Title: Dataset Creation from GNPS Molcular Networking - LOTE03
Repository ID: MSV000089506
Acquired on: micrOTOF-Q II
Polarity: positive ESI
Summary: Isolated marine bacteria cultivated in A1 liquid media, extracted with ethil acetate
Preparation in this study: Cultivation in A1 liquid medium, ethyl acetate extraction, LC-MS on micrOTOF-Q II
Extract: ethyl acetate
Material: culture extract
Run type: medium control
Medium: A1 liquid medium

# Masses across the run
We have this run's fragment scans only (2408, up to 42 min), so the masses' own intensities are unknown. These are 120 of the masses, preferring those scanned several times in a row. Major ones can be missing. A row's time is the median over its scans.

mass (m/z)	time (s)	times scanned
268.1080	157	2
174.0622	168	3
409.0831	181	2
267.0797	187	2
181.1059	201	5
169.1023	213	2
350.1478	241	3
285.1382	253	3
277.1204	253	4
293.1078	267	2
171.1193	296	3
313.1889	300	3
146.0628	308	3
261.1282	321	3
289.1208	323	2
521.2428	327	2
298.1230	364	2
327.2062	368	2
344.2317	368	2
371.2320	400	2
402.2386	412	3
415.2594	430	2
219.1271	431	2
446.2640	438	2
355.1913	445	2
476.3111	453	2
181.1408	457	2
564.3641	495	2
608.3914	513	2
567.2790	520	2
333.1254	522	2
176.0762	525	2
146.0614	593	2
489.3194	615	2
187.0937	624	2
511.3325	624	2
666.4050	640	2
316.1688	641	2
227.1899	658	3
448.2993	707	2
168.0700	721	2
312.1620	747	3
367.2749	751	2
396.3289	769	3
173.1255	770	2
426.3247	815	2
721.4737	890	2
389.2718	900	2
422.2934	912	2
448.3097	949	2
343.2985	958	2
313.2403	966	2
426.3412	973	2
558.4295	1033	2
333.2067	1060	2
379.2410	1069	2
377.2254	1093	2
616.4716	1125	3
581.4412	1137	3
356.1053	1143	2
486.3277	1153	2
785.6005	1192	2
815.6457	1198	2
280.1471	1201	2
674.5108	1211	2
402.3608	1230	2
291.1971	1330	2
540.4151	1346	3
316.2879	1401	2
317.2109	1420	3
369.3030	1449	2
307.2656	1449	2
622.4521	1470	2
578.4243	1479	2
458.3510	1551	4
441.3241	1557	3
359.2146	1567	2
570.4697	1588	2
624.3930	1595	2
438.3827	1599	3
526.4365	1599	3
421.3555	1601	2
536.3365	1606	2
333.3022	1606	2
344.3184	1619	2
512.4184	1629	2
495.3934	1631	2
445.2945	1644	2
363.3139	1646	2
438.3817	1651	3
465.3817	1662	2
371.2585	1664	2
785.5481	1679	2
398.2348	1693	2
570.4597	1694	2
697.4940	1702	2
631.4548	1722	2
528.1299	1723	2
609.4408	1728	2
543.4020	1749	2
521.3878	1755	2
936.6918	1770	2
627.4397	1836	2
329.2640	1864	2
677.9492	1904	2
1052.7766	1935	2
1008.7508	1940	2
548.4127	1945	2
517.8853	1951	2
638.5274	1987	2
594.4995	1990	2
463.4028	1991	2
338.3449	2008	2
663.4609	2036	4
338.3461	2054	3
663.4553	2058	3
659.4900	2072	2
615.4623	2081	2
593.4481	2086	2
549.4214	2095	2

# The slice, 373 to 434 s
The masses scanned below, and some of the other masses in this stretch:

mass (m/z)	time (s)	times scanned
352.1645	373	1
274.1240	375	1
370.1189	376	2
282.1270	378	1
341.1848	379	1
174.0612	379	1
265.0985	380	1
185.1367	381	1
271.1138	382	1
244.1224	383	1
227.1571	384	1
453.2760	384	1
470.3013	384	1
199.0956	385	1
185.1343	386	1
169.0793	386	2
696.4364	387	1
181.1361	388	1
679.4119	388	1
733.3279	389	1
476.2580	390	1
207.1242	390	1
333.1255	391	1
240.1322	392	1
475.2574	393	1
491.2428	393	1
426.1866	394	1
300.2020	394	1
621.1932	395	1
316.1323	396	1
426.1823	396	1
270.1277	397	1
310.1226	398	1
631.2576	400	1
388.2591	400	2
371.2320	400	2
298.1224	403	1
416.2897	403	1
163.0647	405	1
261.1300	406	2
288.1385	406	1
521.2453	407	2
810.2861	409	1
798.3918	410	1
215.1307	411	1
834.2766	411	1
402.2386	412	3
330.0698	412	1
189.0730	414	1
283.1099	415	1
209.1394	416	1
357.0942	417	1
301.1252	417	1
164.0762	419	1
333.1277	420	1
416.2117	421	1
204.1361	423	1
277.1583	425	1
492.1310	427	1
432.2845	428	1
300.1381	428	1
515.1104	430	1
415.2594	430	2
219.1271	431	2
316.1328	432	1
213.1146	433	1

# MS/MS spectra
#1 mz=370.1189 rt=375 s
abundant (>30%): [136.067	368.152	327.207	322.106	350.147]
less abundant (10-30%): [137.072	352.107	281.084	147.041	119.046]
Neutral losses: H2O to 352.107.

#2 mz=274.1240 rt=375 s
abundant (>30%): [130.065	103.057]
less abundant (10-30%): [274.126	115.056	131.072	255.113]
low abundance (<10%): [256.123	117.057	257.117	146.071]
Ranked ion formulas (unconfirmed): C11H20N3O3S+, score 0.13. Small ions: 130.065 C9H8N+.

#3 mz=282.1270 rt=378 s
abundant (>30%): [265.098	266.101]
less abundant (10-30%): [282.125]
The ion is C16H16N3O2+.
Fragment ions: 282.125: precursor; 265.098: C16H13N2O2+ (loss of NH3)

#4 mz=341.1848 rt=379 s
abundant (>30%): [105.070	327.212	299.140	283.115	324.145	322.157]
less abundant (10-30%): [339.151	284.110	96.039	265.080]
Small ions: 105.070 C8H9+.

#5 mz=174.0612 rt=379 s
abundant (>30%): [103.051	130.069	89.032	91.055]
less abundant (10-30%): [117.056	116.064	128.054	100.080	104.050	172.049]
Neutral losses: CO2 to 130.069, CH2O2 to 128.054.

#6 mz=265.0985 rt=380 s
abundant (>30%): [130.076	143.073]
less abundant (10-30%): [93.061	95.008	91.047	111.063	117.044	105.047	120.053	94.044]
Ion formula probably C16H13N2O2+. Another ion of the same compound would help confirm this.

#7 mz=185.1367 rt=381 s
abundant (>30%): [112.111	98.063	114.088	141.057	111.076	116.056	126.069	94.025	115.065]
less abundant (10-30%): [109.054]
Not annotated.

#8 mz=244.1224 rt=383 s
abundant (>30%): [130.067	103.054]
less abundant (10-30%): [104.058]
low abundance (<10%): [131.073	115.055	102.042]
No confident match or formula.

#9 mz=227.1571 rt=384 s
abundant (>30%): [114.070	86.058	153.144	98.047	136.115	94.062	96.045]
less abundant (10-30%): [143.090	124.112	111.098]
Small ions: 124.112 C8H14N+.

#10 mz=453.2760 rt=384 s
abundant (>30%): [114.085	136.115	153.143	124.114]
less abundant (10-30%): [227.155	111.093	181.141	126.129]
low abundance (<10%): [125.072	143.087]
Small ions: 143.087 C11H11+, 126.129 C8H16N+, 125.072 C6H9N2O+.

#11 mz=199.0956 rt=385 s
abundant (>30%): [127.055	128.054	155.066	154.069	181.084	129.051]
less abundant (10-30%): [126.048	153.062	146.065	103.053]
Neutral losses: H2O to 181.084.

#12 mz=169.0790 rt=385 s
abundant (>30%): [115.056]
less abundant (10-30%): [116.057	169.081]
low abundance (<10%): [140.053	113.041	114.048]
Ranked ion formulas (unconfirmed): C8H10FN2O+, score 0.29.

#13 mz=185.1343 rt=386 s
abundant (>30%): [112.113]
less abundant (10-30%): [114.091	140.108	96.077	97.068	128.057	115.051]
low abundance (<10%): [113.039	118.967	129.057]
Small ions: 113.039 C9H5+.

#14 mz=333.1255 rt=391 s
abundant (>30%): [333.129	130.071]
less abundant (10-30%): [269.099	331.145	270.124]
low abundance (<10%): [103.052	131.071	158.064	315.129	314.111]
Small ions: 131.071 C6H11O3+.

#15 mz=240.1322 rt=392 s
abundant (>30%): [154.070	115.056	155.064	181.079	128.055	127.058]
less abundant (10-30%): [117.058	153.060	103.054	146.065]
Not annotated.

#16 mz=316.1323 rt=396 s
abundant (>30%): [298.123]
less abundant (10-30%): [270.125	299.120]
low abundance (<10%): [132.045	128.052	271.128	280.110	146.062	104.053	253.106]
Ranked ion formulas (unconfirmed): C14H23NO5P+, score 0.77. If right, neutral C14H22NO5P, [M+H]+. Assuming C14H23NO5P+: assigned ions: 298.123 C14H21NO4P+, 280.110 C14H19NO3P+, 270.125 C13H21NO3P+, 132.045 C8H6NO+. Neutral losses: CH2O2 to 270.125.

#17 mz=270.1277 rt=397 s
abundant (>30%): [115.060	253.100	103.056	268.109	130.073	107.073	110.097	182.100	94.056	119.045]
Neutral losses: NH3 to 253.100. Small ions: 110.097 C7H12N+.

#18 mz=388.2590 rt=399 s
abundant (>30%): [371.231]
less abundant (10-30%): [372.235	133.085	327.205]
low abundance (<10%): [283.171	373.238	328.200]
Neutral losses: NH3 to 371.231.

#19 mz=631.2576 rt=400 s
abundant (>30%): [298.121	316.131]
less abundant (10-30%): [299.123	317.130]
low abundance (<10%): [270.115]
The ion is C32H35N6O8+.
Fragment ions: 317.130: C20H17N2O2+; 316.131: C16H18N3O4+

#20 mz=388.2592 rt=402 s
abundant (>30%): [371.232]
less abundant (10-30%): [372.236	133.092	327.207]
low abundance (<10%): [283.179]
Ranked ion formulas (unconfirmed): C20H35N3NaO3+, score 0.24.

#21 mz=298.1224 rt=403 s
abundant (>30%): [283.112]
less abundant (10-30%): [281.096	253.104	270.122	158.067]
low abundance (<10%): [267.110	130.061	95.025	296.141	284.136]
Ranked ion formulas (unconfirmed): C13H20N3O3S+, score 0.21.

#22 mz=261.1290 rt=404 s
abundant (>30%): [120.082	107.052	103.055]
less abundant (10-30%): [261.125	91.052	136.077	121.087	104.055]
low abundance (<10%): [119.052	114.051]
Ranked ion formulas (unconfirmed): C11H21N2O3S+, score 0.50. If right, neutral C11H20N2O3S, [M+H]+. Assuming C11H21N2O3S+: fragments: 136.077 C8H10NO+, 120.082 C8H10N+, 119.052 C5H11OS+, 107.052 C4H11OS+, 103.055 C8H7+.

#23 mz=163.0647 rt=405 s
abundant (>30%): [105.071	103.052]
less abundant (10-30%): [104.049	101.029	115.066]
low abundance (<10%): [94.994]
Small ions: 105.071 C8H9+.

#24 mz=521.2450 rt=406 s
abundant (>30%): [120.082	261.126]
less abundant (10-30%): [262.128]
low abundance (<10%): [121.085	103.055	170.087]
The ion is C28H33N4O6+. Much of the strong signal is not assigned to this ion.

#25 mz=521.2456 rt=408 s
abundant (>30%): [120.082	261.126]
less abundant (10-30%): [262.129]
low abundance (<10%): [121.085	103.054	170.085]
The ion is C28H33N4O6+.

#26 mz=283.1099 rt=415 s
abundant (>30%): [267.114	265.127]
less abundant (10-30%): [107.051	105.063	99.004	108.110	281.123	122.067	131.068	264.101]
Ion formula probably C16H15N2O3+.

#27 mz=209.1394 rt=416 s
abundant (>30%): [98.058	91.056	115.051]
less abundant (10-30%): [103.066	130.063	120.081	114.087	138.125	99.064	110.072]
Small ions: 120.081 C8H10N+.

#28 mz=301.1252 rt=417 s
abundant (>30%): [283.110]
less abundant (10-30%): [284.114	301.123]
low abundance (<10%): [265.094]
Ranked ion formulas (unconfirmed): C21H17O2+, score 0.59. If right, neutral C21H16O2, [M+H]+.

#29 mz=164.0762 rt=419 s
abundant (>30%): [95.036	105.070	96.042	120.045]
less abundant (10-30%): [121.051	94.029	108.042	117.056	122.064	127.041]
Neutral losses: C2H2O to 122.064.

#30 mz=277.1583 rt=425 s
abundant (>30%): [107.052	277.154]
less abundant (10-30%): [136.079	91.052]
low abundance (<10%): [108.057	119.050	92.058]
Ranked ion formulas (unconfirmed): C12H25N2O3S+, score 0.12.

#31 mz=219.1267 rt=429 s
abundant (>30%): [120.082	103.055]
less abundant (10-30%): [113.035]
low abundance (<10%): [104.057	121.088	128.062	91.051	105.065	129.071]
Unassigned.

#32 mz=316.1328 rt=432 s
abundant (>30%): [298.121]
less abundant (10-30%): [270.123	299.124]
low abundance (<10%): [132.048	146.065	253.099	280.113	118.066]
C16H18N3O4+; most likely C16H17N3O4 as [M+H]+. No structure assigned.
Fragment ions: 298.121: C16H16N3O3+ (loss of H2O); 270.123: C15H16N3O2+ (loss of CH2O2); 253.099: C15H13N2O2+ (loss of CH5NO2); 118.066: C8H8N+ (loss of C8H10N2O4)
Structure candidates for C16H17N3O4 [M+H]+, most likely first: Asperochramide D, O=C1NC(CC2(O)C(=O)Nc3ccccc32)C(=O)N2CCCC12, p=0.19; O=C1C2CCCN2C(=O)C2(O)CC3(O)c4ccccc4NC3N12 (in silico), p=0.03; O=C1C2C(O)C3(O)c4ccccc4NC3N2C(=O)C2CCCN12 (in silico), p=0.03; none of these, p=0.75

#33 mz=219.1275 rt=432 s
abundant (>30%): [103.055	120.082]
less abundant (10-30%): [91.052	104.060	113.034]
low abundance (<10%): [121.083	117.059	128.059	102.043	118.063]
No annotation.

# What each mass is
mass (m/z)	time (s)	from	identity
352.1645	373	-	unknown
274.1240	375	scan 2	unknown
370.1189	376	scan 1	unknown
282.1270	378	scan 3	C16H16N3O2+
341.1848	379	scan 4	unknown
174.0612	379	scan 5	unknown
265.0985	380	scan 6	tentatively C16H13N2O2+
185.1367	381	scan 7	unknown
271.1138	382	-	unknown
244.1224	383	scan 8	unknown
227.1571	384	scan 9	unknown
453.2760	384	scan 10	unknown
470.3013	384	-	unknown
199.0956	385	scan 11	unknown
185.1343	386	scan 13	unknown
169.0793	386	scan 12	unknown
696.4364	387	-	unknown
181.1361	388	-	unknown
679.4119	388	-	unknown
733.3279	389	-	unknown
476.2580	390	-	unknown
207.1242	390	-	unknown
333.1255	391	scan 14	unknown
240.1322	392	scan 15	unknown
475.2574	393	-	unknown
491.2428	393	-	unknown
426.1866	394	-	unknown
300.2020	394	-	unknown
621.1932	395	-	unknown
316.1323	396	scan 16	unknown
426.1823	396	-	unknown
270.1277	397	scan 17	unknown
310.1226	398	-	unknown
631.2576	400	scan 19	C32H35N6O8+
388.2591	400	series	likely a PEG-type polymer or detergent, in a series with steps of C2H4O
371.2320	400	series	likely a PEG-type polymer or detergent, in a series with steps of C2H4O
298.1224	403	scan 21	unknown
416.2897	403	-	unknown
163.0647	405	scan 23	unknown
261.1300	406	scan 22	unknown
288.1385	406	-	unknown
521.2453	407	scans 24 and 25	probably C28H33N4O6+ (the spectrum may be mixed)
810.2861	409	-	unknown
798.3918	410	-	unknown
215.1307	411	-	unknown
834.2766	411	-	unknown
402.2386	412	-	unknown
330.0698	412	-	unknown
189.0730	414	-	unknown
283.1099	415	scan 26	tentatively C16H15N2O3+
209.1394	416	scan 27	unknown
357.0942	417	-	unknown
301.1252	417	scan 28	unknown
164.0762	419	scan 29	unknown
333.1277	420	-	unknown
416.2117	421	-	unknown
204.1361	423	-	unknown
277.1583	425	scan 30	unknown
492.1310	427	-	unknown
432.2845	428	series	likely a PEG-type polymer or detergent, in a series with steps of C2H4O
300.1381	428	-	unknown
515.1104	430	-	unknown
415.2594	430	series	likely a PEG-type polymer or detergent, in a series with steps of C2H4O
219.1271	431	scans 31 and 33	unknown
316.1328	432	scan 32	probably C16H17N3O4 [M+H]+
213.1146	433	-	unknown